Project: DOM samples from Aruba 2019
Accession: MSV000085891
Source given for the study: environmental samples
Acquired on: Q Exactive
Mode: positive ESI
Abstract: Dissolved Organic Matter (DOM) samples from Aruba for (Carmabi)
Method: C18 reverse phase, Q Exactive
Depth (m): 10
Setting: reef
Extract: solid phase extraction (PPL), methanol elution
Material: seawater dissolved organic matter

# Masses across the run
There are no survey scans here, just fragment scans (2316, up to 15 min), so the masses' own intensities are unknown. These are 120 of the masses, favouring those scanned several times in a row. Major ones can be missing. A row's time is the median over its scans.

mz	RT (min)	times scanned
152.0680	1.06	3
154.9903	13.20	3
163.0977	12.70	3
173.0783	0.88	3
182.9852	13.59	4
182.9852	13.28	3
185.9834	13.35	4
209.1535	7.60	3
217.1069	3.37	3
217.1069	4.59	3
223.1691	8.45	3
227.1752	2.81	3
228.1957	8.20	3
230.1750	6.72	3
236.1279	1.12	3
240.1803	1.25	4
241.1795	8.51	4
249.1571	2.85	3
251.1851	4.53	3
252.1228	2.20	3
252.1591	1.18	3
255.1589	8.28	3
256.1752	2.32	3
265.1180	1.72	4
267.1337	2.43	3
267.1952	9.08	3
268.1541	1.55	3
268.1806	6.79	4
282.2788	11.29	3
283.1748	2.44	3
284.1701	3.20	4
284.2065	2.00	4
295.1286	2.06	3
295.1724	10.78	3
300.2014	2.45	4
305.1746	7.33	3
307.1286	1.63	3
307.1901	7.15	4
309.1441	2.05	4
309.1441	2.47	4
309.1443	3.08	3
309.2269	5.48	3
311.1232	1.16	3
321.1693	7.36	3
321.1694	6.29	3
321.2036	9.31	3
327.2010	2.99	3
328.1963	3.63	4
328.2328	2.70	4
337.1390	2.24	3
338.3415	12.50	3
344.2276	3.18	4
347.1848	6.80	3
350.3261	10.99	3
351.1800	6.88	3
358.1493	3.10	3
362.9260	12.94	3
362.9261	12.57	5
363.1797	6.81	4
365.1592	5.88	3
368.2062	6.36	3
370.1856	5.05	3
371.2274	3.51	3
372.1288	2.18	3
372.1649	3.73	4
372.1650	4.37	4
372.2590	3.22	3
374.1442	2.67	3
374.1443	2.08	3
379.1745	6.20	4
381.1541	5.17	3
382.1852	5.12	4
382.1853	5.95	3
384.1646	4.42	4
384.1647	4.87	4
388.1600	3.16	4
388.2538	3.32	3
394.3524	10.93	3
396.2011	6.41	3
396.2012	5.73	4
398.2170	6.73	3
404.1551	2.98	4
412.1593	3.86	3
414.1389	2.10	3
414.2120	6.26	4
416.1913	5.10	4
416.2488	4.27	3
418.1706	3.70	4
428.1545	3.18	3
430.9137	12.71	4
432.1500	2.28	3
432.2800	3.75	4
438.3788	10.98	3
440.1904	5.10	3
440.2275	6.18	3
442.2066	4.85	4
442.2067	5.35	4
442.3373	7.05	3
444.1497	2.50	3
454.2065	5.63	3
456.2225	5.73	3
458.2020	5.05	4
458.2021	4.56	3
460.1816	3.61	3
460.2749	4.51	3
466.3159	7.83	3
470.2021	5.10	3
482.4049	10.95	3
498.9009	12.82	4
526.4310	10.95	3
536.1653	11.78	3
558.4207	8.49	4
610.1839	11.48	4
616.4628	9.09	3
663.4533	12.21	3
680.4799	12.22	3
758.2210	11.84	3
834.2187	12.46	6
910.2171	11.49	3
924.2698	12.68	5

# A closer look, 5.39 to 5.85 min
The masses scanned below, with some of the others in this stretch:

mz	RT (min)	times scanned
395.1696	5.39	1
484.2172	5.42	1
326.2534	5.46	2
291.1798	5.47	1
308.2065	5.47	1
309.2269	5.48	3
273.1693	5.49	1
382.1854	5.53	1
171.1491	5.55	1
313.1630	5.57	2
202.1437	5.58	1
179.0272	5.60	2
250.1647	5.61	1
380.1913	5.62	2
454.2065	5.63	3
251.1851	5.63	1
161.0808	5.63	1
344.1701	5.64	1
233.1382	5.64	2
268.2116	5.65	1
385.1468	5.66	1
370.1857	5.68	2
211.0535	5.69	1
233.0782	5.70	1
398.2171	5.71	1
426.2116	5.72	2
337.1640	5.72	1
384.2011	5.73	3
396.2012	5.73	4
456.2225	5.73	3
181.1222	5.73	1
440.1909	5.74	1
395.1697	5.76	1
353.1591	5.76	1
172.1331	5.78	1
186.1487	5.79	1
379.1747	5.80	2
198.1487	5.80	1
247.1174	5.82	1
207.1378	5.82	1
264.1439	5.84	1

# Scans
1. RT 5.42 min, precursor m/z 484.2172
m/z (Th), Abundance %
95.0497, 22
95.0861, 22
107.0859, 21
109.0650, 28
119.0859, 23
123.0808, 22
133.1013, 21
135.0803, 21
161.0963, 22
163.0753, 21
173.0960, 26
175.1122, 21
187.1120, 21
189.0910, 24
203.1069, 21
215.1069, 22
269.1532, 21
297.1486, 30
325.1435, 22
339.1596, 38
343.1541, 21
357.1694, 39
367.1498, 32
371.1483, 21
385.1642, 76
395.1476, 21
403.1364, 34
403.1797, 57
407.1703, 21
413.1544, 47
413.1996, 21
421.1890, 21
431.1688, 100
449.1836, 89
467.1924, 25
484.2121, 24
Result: Neutral losses: NH3 to 467.1924. Fragments: 385.1642 C22H25O6+, 357.1694 C21H25O5+, 339.1596 C21H23O4+. Ion C23H34NO10+, likely [M+NH4]+ of C23H30O10; structure open. (p = 0.87)

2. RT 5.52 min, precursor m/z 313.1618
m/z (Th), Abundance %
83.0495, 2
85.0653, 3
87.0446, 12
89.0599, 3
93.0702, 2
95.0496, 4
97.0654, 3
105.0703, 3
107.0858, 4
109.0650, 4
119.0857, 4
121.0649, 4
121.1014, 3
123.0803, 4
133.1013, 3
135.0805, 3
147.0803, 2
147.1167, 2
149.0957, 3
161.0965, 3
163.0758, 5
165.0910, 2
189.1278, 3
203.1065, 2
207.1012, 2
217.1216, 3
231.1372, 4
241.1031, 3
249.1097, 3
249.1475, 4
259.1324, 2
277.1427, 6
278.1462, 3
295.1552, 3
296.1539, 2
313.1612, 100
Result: Ion C14H26NaO6+, likely [M+Na]+ of C14H26O6; structure open. Another ion of the same compound would help confirm this. (p = 0.88)

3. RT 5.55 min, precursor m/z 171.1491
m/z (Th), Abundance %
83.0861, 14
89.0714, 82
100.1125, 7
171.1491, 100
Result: Ion C9H19N2O+, likely [M+H]+ of C9H18N2O; structure open. (p = 0.94).
Candidates for C9H18N2O [M+H]+, with the chance of each: 2-amino-N-cyclohexylpropanamide, CC(N)C(=O)NC1CCCCC1 8%; 2-(methylamino)-N-(1-methylcyclopentyl)acetamide, CNCC(=O)NC1(C)CCCC1 4%; 1-Cyclohexyl-3-ethylurea, CCNC(=O)NC1CCCCC1 4%; not listed 84%

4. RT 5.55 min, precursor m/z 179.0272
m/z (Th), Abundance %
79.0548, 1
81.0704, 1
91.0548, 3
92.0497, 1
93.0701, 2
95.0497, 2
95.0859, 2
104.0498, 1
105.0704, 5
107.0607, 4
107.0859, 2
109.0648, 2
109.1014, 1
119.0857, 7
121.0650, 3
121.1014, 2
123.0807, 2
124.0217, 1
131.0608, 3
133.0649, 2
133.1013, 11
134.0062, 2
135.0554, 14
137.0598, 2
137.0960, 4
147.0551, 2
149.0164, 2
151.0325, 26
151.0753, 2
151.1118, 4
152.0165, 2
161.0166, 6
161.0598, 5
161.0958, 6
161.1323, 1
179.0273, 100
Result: Neutral losses: H2O to 161.0166, CO to 151.0325. By mass alone: 147.0551 C8H7N2O+, 131.0608 C8H7N2+, 107.0607 C6H7N2+, 92.0497 C6H6N+.

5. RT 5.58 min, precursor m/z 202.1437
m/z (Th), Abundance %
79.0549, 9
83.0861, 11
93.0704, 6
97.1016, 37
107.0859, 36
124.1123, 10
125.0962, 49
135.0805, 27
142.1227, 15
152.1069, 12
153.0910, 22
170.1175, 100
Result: Ion C10H20NO3+, likely [M+H]+ of C10H19NO3; structure open. (p = 0.99).
Candidates for C10H19NO3 [M+H]+, with the chance of each: methyl 9-amino-9-oxononanoate, COC(=O)CCCCCCCC(N)=O 42%; 10-amino-10-oxodecanoic acid, NC(=O)CCCCCCCCC(=O)O 3%; 8-amino-3,6-dimethyl-8-oxooctanoic acid, CC(CCC(C)CC(=O)O)CC(N)=O 3%; not listed 52%

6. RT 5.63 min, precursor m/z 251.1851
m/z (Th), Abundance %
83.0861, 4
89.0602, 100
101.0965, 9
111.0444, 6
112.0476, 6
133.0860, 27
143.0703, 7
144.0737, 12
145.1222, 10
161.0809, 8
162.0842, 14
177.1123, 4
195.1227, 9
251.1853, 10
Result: [M+H]+ of C12H26O5. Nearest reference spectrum Tetraethyleneglycol monobutyl ether, C(CO)OCCOCCOCCOCCCC; the fit is partial, so an isomer is as likely.

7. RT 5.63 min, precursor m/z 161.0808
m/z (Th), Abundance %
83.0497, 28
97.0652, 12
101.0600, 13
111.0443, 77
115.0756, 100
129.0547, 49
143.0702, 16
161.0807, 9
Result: The ion is C7H13O4+. (p = 1.00)

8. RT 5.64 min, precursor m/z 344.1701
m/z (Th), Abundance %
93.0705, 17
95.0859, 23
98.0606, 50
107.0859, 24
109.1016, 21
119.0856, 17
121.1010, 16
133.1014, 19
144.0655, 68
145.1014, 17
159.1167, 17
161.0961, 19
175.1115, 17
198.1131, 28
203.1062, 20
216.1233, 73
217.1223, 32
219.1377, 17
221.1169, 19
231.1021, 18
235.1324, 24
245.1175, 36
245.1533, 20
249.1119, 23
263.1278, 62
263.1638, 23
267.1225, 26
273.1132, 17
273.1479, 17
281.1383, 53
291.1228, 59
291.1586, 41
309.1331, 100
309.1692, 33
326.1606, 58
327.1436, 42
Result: The ion is C16H26NO7+. (p = 0.99)

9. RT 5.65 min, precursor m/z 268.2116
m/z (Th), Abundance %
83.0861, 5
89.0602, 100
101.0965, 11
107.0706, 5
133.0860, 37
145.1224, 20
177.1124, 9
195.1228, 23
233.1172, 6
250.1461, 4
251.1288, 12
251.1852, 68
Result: Elutes with scan 6, and together they fit one molecule, C12H26O5, as [M+H]+ there and [M+NH4]+ here. Assigned ions: 251.1852 C12H27O5+, 195.1228 C8H19O5+, 133.0860 C6H13O3+, 89.0602 C4H9O2+. C12H26O5, seen as [M+NH4]+; assigned to Tetraethyleneglycol monobutyl ether, CCCCOCCOCCOCCOCCO. (p = 0.90).
Candidates for C12H26O5 [M+NH4]+, with the chance of each: Tetraethyleneglycol monobutyl ether, CCCCOCCOCCOCCOCCO 90%; not listed 10%

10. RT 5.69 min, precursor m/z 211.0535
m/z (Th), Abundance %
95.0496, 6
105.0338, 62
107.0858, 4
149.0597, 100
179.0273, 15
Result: Formula only (level 4): C9H10N2O2S, [M+H]+.

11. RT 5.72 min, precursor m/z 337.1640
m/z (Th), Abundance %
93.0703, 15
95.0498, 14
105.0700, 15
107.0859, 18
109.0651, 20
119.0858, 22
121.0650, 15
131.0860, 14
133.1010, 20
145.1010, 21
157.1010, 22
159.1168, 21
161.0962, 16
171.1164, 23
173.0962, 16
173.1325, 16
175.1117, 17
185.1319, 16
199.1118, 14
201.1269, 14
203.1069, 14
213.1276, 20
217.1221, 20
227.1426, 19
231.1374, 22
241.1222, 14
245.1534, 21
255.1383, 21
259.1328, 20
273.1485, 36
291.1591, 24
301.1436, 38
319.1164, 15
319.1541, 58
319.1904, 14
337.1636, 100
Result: Assigned product ions: 319.1541 C18H23O5+, 301.1436 C18H21O4+, 291.1591 C17H23O4+, 273.1485 C17H21O3+, 231.1374 C15H19O2+, 171.1164 C13H15+. The ion is C18H25O6+. (p = 1.00)

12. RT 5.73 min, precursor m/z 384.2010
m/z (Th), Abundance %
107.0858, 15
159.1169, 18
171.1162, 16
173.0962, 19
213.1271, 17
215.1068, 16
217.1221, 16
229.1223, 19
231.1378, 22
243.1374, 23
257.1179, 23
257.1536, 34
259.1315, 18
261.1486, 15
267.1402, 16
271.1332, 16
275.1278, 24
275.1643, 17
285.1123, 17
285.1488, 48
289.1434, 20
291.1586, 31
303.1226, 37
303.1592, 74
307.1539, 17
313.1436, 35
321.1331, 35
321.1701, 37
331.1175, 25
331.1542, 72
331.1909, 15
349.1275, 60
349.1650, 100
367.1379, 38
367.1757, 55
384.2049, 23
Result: Ion C19H30NO7+, likely [M+NH4]+ of C19H26O7; structure open. (p = 0.96)

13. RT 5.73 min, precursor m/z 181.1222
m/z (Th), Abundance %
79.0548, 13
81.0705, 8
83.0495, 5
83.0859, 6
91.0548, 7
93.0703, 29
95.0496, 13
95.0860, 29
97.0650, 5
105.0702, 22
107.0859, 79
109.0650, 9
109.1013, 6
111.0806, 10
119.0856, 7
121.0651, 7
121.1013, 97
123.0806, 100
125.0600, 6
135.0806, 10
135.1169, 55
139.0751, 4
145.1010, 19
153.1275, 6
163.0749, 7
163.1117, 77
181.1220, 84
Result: The ion is C11H17O2+. (p = 1.00)

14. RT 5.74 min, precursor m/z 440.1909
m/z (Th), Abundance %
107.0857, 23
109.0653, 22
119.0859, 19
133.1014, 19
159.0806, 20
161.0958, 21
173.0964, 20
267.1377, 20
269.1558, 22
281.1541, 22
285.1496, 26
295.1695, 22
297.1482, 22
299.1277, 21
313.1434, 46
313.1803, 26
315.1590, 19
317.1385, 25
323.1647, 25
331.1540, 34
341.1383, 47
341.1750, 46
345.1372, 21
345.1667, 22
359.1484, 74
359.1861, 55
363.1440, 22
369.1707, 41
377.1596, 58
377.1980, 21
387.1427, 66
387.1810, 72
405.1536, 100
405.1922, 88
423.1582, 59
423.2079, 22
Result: Ion C21H30NO9+, likely [M+NH4]+ of C21H26O9; structure open. (p = 0.95)

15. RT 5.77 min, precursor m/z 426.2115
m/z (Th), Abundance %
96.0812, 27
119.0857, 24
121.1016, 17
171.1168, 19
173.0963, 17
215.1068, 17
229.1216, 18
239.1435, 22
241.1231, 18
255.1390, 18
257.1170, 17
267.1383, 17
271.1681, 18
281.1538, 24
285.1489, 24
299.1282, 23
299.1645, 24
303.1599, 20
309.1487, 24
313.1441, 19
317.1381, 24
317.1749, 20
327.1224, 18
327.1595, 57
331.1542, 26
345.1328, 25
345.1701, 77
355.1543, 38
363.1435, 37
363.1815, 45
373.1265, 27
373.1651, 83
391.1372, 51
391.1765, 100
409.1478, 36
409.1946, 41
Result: Fragment formulas: 391.1765 C21H27O7+, 373.1651 C21H25O6+, 345.1701 C20H25O5+, 327.1595 C20H23O4+. The ion is C21H32NO8+. (p = 1.00)

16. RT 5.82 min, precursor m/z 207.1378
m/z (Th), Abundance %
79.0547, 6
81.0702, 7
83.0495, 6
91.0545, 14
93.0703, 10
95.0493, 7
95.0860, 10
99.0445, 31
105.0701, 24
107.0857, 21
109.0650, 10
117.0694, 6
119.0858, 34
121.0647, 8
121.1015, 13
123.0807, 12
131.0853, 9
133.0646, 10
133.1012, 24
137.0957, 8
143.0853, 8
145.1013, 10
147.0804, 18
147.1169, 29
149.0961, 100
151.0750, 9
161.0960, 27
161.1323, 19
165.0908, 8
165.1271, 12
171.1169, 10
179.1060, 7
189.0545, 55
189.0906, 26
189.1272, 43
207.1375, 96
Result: Neutral losses: H2O to 189.1272, CH2O2 to 161.1323, C2H6O to 161.0960, C2H4O2 to 147.1169. Ion C13H19O2+, likely [M+H]+ of C13H18O2; structure open. (p = 0.78).
Candidates for C13H18O2 [M+H]+, with the chance of each: 4-Oxo-b-ionone, CC(=O)C=CC1=C(C)C(=O)CCC1(C)C 7%; CC1=CCC2(O1)C(C)=CC(=O)CC2(C)C 6%; 3,5,5-trimethyl-4-[(E)-3-oxobut-1-enyl]cyclohex-3-en-1-one, CC(=O)C=CC1=C(C)CC(=O)CC1(C)C 5%; not listed 82%

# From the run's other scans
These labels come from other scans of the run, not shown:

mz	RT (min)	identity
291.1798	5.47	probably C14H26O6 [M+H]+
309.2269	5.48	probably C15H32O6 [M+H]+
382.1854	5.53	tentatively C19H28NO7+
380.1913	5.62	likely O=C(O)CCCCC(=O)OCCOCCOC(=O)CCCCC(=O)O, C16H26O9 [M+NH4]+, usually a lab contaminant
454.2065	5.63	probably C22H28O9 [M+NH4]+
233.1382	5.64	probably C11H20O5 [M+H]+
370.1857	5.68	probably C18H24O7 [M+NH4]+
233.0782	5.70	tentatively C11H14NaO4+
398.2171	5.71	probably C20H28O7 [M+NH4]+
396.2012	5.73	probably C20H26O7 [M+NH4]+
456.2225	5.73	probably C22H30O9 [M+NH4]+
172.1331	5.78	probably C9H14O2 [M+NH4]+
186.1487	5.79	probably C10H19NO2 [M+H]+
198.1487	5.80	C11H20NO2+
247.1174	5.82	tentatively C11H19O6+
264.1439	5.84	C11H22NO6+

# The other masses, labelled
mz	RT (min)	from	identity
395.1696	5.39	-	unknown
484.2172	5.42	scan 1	probably C23H30O10 [M+NH4]+
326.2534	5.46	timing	probably [M+NH4]+ of the molecule that gives 309.2269 (C15H32O6)
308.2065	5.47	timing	probably [M+NH4]+ of the molecule that gives 291.1798 (C14H26O6)
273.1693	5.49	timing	probably [M+H-H2O]+ of the molecule that gives 291.1798 (C14H26O6)
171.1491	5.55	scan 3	probably C9H18N2O [M+H]+
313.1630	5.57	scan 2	probably C14H26O6 [M+Na]+
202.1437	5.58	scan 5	probably C10H19NO3 [M+H]+
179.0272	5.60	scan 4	unknown
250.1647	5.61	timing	probably [M+NH4]+ of the molecule that gives 233.1382 (C11H20O5)
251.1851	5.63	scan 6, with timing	probably [M+H]+ of the molecule that gives 268.2116 (Tetraethyleneglycol monobutyl ether), usually a lab contaminant
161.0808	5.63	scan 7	C7H13O4+
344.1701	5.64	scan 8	C16H26NO7+
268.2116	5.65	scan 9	Tetraethyleneglycol monobutyl ether, C12H26O5 [M+NH4]+, usually a lab contaminant
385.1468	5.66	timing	probably [M+Na]+ of the molecule that gives 380.1913 (likely O=C(O)CCCCC(=O)OCCOCCOC(=O)CCCCC(=O)O), usually a lab contaminant
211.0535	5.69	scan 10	probably C9H10N2O2S [M+H]+
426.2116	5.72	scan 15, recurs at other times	C21H32NO8+ (perhaps background, or a peak's tail)
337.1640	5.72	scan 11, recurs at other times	C18H25O6+ (perhaps background, or a peak's tail)
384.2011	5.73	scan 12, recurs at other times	probably C19H26O7 [M+NH4]+ (perhaps background, or a peak's tail)
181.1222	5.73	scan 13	C11H17O2+
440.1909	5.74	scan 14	probably C21H26O9 [M+NH4]+
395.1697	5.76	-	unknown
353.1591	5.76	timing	probably [M+H]+ of the molecule that gives 370.1857 (C18H24O7)
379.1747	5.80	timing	probably [M+H]+ of the molecule that gives 396.2012 (C20H26O7)
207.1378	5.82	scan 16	probably C13H18O2 [M+H]+

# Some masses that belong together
- At 5.47 min, 3 masses probably come from one molecule, C14H26O6: 291.1798 [M+H]+, 308.2065 [M+NH4]+ and 273.1693 [M+H-H2O]+.
- At 5.48 min, 2 masses probably come from one molecule, C15H32O6: 309.2269 [M+H]+ and 326.2534 [M+NH4]+.
- At 5.62 min, 2 masses probably come from one molecule, likely O=C(O)CCCCC(=O)OCCOCCOC(=O)CCCCC(=O)O (C16H26O9), usually a lab contaminant: 380.1913 [M+NH4]+ and 385.1468 [M+Na]+.
- At 5.64 min, 2 masses probably come from one molecule, C11H20O5: 233.1382 [M+H]+ and 250.1647 [M+NH4]+.
- At 5.65 min, 2 masses probably come from one molecule, Tetraethyleneglycol monobutyl ether (C12H26O5), usually a lab contaminant: 268.2116 [M+NH4]+ and 251.1851 [M+H]+.
- At 5.68 min, 2 masses probably come from one molecule, C18H24O7: 370.1857 [M+NH4]+ and 353.1591 [M+H]+.
- At 5.73 min, 2 masses probably come from one molecule, C20H26O7: 396.2012 [M+NH4]+ and 379.1747 [M+H]+.